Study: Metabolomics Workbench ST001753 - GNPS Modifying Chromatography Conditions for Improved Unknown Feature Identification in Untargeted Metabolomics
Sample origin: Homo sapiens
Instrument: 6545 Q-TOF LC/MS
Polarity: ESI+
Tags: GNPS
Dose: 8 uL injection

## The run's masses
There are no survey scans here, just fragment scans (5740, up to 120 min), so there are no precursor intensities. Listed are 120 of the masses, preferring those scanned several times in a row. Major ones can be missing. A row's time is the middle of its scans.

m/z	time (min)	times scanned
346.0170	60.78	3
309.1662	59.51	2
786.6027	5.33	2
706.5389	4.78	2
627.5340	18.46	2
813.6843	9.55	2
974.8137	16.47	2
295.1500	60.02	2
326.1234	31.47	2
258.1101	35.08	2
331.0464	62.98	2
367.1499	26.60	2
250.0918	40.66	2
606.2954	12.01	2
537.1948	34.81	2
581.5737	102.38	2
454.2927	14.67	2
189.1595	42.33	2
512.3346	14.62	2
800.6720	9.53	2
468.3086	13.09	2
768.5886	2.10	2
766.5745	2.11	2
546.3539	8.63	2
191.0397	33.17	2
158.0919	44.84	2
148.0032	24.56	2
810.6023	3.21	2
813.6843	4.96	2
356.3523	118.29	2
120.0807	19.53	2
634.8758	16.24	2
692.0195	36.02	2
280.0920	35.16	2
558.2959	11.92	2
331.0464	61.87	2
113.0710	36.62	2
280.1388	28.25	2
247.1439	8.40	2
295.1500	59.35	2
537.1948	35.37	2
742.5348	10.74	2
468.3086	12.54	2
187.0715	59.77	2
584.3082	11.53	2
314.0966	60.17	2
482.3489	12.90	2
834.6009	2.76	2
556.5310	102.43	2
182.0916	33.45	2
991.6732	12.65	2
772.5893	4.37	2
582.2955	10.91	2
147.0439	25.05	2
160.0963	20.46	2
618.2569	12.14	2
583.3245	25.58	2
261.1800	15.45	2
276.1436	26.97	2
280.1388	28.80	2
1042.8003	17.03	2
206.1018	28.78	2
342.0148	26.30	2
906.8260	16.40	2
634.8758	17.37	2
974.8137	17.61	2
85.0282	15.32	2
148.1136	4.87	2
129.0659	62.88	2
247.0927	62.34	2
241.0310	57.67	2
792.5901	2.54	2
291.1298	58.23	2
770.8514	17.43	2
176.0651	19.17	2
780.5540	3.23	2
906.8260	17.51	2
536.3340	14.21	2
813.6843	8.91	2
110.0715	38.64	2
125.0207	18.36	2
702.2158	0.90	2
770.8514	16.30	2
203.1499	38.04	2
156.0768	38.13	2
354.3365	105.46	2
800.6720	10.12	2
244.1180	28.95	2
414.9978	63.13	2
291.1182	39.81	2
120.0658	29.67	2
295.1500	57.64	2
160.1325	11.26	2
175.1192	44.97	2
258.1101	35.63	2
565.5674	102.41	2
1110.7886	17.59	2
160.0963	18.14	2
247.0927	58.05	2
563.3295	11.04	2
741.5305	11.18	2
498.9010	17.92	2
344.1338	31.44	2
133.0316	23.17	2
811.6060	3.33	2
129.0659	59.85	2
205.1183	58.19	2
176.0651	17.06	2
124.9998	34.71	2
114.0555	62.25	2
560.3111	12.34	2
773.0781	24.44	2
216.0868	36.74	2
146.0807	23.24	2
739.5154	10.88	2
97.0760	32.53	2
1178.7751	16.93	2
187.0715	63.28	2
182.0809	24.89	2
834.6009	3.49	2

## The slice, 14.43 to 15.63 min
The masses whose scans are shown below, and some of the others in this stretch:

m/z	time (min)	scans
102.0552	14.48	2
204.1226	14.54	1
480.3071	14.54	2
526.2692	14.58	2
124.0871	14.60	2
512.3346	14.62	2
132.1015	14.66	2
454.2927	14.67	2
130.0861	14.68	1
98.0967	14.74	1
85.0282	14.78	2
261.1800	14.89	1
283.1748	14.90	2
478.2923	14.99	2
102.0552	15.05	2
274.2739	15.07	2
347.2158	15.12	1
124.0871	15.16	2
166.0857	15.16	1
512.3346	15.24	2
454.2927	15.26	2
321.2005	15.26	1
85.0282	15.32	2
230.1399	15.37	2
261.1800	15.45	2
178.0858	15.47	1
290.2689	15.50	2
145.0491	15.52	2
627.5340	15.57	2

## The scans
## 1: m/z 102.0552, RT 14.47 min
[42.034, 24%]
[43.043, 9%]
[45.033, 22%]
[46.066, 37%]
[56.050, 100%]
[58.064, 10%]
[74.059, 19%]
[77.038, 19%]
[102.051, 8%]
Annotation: Likely formula C4H7NO2 ([M+H]+, ion C4H8NO2+). (p = 0.88).
Candidates for C4H7NO2 [M+H]+, with the chance of each:
3-(dimethylamino)oxiran-2-one, CN(C)C1OC1=O 0.10
1-methylaziridine-2-carboxylic acid, CN1CC1C(=O)O 0.07
not listed 0.83
Peak assignments:
m/z 42.034 C2H4N+
m/z 45.033 C2H5O+
m/z 46.066 C2H8N+
m/z 56.050 C3H6N+

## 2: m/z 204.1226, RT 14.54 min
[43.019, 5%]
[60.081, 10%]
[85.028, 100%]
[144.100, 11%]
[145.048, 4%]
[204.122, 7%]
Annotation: The ion is C9H18NO4+. (p = 1.00). Class: Carboxylic acids and derivatives.
Peak assignments:
m/z 60.081 C3H10N+
m/z 85.028 C4H5O2+
m/z 204.122 C9H18NO4+ precursor

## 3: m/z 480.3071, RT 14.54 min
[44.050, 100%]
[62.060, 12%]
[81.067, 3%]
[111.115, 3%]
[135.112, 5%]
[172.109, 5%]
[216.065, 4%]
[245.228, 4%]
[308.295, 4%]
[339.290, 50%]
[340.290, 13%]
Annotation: Lipid: LPE 18:1 (C23H46NO7P, [M+H]+). Double-bond position and branching are not determined.
Peak assignments:
m/z 44.050 C2H6N+
m/z 62.060 C2H8NO+
m/z 308.295 C20H38NO+
m/z 339.290 C21H39O3+

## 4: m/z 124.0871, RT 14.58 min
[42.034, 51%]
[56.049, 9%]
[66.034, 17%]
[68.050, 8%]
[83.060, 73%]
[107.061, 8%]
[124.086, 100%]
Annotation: The ion is C6H10N3+. (p = 1.00).
Peak assignments:
m/z 42.034 C2H4N+
m/z 56.049 C3H6N+
m/z 66.034 C4H4N+
m/z 68.050 C4H6N+
m/z 83.060 C4H7N2+
m/z 107.061 C6H7N2+
m/z 124.086 C6H10N3+ precursor

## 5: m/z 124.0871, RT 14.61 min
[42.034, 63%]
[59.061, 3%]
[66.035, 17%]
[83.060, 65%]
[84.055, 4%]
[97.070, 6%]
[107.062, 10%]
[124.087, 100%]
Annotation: The ion is C6H10N3+. (p = 1.00).
Peak assignments:
m/z 42.034 C2H4N+
m/z 59.061 C2H7N2+
m/z 66.035 C4H4N+
m/z 83.060 C4H7N2+
m/z 84.055 C3H6N3+
m/z 124.087 C6H10N3+ precursor

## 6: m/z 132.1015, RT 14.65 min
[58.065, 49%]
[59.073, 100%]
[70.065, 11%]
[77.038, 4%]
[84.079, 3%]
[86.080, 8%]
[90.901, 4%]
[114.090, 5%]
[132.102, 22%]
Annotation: The ion is C6H14NO2+. (p = 1.00). Class: Carboxylic acids and derivatives.
Candidates, with the chance of each:
Alanine betaine, CC(C(=O)[O-])[N+](C)(C)C as [M+H]+ 0.11
(2-methoxy-2-oxoethyl)-trimethylazanium, COC(=O)C[N+](C)(C)C as [M]+ 0.08
not listed 0.81
Peak assignments:
m/z 58.065 C3H8N+
m/z 70.065 C4H8N+
m/z 114.090 C6H12NO+
m/z 132.102 C6H14NO2+ precursor

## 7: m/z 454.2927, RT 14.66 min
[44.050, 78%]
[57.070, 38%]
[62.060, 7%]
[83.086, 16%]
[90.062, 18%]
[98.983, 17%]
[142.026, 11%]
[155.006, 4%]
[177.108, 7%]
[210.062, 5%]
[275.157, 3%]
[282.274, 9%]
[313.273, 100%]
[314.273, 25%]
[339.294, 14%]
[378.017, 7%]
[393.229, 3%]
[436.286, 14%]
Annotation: Lipid: LPE 16:0 (C21H44NO7P, [M+H]+).
Peak assignments:
m/z 44.050 C2H6N+
m/z 57.070 C4H9+
m/z 62.060 C2H8NO+
m/z 83.086 C6H11+
m/z 98.983 H4O4P+
m/z 142.026 C2H9NO4P+
m/z 313.273 C19H37O3+

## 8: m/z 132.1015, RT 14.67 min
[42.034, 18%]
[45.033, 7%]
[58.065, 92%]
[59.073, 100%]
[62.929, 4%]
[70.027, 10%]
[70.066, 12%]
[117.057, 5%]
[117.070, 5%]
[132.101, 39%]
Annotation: The ion is C6H14NO2+. (p = 1.00). Class: Carboxylic acids and derivatives.
Candidates, with the chance of each:
Alanine betaine, CC(C(=O)[O-])[N+](C)(C)C as [M+H]+ 0.11
(2-methoxy-2-oxoethyl)-trimethylazanium, COC(=O)C[N+](C)(C)C as [M]+ 0.08
not listed 0.81
Peak assignments:
m/z 42.034 C2H4N+
m/z 45.033 C2H5O+
m/z 58.065 C3H8N+
m/z 70.066 C4H8N+
m/z 132.101 C6H14NO2+ precursor

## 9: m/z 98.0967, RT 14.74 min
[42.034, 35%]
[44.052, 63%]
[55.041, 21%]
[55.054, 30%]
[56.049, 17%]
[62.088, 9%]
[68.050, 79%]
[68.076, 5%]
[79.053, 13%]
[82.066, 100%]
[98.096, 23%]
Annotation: The ion is C6H12N+. (p = 1.00).
Peak assignments:
m/z 42.034 C2H4N+
m/z 55.054 C4H7+
m/z 56.049 C3H6N+
m/z 68.050 C4H6N+
m/z 82.066 C5H8N+
m/z 98.096 C6H12N+ precursor

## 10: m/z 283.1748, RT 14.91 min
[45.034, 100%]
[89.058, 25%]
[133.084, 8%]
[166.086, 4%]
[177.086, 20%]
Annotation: Likely formula C12H26O7 ([M+H]+, ion C12H27O7+). A better scan would help confirm this. (p = 0.71).
Candidates for C12H26O7 [M+H]+, with the chance of each:
Hexaethylene glycol, OCCOCCOCCOCCOCCOCCO 0.24
not listed 0.76
Peak assignments:
m/z 45.034 C2H5O+

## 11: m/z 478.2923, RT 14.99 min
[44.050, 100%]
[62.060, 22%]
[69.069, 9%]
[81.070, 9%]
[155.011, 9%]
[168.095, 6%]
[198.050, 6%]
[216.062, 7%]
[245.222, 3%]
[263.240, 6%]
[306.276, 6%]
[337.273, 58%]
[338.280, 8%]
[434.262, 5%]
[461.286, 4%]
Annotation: Lipid: LPE 18:2 (C23H44NO7P, [M+H]+). The chain is known only by its carbons and double bonds.
Peak assignments:
m/z 44.050 C2H6N+
m/z 62.060 C2H8NO+
m/z 81.070 C6H9+
m/z 155.011 C3H8O5P+
m/z 216.062 C5H15NO6P+
m/z 337.273 C21H37O3+
m/z 338.280 C17H41NO3P+

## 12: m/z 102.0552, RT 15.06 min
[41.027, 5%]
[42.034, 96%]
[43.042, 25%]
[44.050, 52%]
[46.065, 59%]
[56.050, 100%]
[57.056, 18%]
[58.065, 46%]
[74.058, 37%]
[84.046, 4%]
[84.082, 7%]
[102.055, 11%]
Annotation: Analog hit: 1-(dimethylamino)cyclopropanecarboxylic acid | CN(C)C1(C(=O)O)CC1 | [M+H]+ | delta -28.0313 | -C2H4. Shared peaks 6, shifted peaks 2. Likely C4H7NO2, observed as [M+H]+. The formula is firmer than the structure.
Peak assignments:
m/z 42.034 C2H4N+
m/z 44.050 C2H6N+
m/z 46.065 C2H8N+
m/z 56.050 C3H6N+
m/z 58.065 C3H8N+
m/z 102.055 C4H8NO2+ precursor

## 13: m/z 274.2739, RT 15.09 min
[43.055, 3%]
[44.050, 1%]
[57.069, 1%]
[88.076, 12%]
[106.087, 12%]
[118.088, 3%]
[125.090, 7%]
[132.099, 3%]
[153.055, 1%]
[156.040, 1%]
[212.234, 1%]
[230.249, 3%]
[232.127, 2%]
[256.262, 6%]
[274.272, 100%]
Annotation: Likely formula C16H35NO2 ([M+H]+, ion C16H36NO2+). (p = 0.89).
Candidates, with the chance of each:
Lauryldiethanolamine, CCCCCCCCCCCCN(CCO)CCO as [M+H]+ 0.39
Palmitic acid, CCCCCCCCCCCCCCCC(=O)O as [M+NH4]+ 0.16
not listed 0.45
Peak assignments:
m/z 44.050 C2H6N+
m/z 88.076 C4H10NO+
m/z 106.087 C4H12NO2+
m/z 230.249 C14H32NO+
m/z 256.262 C16H34NO+
m/z 274.272 C16H36NO2+ precursor

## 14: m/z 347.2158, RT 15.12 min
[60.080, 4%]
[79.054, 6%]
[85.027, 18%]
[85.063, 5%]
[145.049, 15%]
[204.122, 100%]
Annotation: The ion is C16H31N2O6+. (p = 0.98).
Peak assignments:
m/z 79.054 C6H7+
m/z 145.049 C6H9O4+
m/z 204.122 C9H18NO4+

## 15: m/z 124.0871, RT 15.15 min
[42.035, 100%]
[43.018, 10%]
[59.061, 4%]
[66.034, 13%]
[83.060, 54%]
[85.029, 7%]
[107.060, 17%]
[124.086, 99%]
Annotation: The ion is C6H10N3+. (p = 1.00).
Peak assignments:
m/z 42.035 C2H4N+
m/z 59.061 C2H7N2+
m/z 66.034 C4H4N+
m/z 83.060 C4H7N2+
m/z 107.060 C6H7N2+
m/z 124.086 C6H10N3+ precursor

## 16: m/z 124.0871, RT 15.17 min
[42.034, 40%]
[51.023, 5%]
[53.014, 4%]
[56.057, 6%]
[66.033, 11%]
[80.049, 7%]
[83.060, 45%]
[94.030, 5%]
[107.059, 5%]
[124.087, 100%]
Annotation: The ion is C6H10N3+. (p = 1.00).
Peak assignments:
m/z 42.034 C2H4N+
m/z 51.023 C4H3+
m/z 53.014 C2HN2+
m/z 66.033 C4H4N+
m/z 80.049 C5H6N+
m/z 83.060 C4H7N2+
m/z 107.059 C6H7N2+
m/z 124.087 C6H10N3+ precursor

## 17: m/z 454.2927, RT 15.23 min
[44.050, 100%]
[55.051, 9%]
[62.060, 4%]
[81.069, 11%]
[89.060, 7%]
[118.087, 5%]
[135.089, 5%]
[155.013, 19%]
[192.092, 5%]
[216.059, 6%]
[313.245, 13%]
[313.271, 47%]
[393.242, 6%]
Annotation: Fragments are those of a lysophosphatidylethanolamine. Mass fits LPE 16:0, C21H44NO7P, as [M+H]+. Branching and the place of the chain on the backbone are not determined.
Peak assignments:
m/z 62.060 C2H8NO+
m/z 81.069 C6H9+
m/z 89.060 C4H9O2+
m/z 118.087 C5H12NO2+

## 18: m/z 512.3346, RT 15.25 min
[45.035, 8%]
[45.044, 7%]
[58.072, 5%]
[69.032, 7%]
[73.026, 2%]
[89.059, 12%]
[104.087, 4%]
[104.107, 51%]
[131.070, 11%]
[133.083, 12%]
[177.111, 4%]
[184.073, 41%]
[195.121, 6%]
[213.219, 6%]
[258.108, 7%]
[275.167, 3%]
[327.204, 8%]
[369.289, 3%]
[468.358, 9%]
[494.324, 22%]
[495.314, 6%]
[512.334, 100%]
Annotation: Likely formula C24H50NO8P ([M+H]+, ion C24H51NO8P+). (p = 0.76). Class: Glycerophospholipids.
Peak assignments:
m/z 89.059 C4H9O2+
m/z 104.107 C5H14NO+
m/z 131.070 C6H11O3+
m/z 184.073 C5H15NO4P+
m/z 494.324 C24H49NO7P+
m/z 512.334 C24H51NO8P+ precursor

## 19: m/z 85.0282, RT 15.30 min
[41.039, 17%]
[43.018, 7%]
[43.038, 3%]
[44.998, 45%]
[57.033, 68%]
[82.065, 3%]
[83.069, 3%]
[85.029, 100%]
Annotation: Ion formula probably C4H5O2+. May be an in-source fragment. (p = 0.80).
Peak assignments:
m/z 41.039 C3H5+
m/z 43.018 C2H3O+
m/z 44.998 CHO2+
m/z 57.033 C3H5O+
m/z 85.029 C4H5O2+ precursor

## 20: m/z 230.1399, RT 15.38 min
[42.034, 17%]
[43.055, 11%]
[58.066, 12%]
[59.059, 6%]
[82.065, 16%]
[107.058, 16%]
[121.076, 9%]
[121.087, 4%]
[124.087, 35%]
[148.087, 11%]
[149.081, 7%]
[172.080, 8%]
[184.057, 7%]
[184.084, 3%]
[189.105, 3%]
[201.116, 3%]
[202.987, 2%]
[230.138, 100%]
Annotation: Ion formula probably C12H16N5+. The call may need more than this one scan. (p = 0.79).
Peak assignments:
m/z 42.034 C2H4N+
m/z 58.066 C3H8N+
m/z 59.059 C2H7N2+
m/z 82.065 C5H8N+
m/z 121.076 C7H9N2+
m/z 124.087 C6H10N3+
m/z 148.087 C8H10N3+
m/z 230.138 C12H16N5+ precursor

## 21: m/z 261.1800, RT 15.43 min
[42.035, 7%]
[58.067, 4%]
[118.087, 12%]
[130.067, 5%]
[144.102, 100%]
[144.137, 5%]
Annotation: Ion formula probably C12H25N2O4+. A better scan would help confirm this. (p = 0.60).
Peak assignments:
m/z 144.102 C7H14NO2+

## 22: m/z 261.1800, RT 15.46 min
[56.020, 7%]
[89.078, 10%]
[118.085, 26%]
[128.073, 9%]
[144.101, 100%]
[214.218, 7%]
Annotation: Ion formula probably C12H25N2O4+. A better scan would help confirm this. (p = 0.56).
Peak assignments:
m/z 144.101 C7H14NO2+

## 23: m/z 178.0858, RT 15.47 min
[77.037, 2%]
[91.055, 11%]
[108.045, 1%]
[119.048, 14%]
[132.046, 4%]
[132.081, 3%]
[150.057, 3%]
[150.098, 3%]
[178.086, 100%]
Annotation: Likely formula C10H11NO2 ([M+H]+, ion C10H12NO2+).

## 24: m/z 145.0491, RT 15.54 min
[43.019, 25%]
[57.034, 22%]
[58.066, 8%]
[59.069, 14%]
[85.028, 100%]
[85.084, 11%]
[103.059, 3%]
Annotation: The ion is C6H9O4+. (p = 0.95).
Peak assignments:
m/z 43.019 C2H3O+
m/z 57.034 C3H5O+
m/z 85.028 C4H5O2+

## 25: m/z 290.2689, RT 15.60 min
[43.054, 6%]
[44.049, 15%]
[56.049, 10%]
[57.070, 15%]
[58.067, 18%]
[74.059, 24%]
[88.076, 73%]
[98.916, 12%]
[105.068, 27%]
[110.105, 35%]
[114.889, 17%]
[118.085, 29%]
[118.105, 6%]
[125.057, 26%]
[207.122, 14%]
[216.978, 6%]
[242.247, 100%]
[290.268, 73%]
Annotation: [M+H]+ of C16H35NO3; a weak lead is N,N-bis(2-hydroxyethyl)dodecan-1-amine oxide, CCCCCCCCCCCC[N+]([O-])(CCO)CCO or something close to it. (p = 0.50). Class: Organonitrogen compounds. A better scan would help confirm this.
Peak assignments:
m/z 43.054 C3H7+
m/z 44.049 C2H6N+
m/z 56.049 C3H6N+
m/z 57.070 C4H9+
m/z 88.076 C4H10NO+
m/z 118.085 C5H12NO2+
m/z 242.247 C15H32NO+
m/z 290.268 C16H36NO3+ precursor

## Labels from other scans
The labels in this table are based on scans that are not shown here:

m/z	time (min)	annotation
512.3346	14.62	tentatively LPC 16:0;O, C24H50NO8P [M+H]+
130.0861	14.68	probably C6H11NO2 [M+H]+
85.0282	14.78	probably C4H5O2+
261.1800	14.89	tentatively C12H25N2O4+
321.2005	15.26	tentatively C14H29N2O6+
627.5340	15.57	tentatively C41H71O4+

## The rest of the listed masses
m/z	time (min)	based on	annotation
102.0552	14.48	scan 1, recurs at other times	probably C4H7NO2 [M+H]+ (perhaps background, or a peak's tail)
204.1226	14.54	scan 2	C9H18NO4+
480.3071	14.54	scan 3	LPE 18:1, C23H46NO7P [M+H]+
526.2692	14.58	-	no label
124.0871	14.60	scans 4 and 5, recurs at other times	C6H10N3+ (perhaps background, or a peak's tail)
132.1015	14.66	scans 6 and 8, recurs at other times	C6H14NO2+ (perhaps background, or a peak's tail)
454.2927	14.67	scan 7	LPE 16:0, C21H44NO7P [M+H]+
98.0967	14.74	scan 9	C6H12N+
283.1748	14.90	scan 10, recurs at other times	probably C12H26O7 [M+H]+ (perhaps background, or a peak's tail)
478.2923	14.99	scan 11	LPE 18:2, C23H44NO7P [M+H]+
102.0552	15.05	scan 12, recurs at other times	probably C4H7NO2 [M+H]+ (perhaps background, or a peak's tail)
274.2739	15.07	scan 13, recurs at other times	probably C16H35NO2 [M+H]+ (perhaps background, or a peak's tail)
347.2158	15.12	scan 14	C16H31N2O6+
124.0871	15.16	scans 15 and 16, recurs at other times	C6H10N3+ (perhaps background, or a peak's tail)
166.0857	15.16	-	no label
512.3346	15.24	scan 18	probably C24H50NO8P [M+H]+
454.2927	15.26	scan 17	LPE 16:0, C21H44NO7P [M+H]+
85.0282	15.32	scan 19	tentatively C4H5O2+
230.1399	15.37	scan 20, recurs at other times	tentatively C12H16N5+ (perhaps background, or a peak's tail)
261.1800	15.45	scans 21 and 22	tentatively C12H25N2O4+
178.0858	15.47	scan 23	probably C10H11NO2 [M+H]+
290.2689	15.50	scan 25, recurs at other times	tentatively N,N-bis(2-hydroxyethyl)dodecan-1-amine oxide or an isomer, C16H35NO3 [M+H]+, usually a lab contaminant (perhaps background, or a peak's tail)
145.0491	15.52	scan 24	C6H9O4+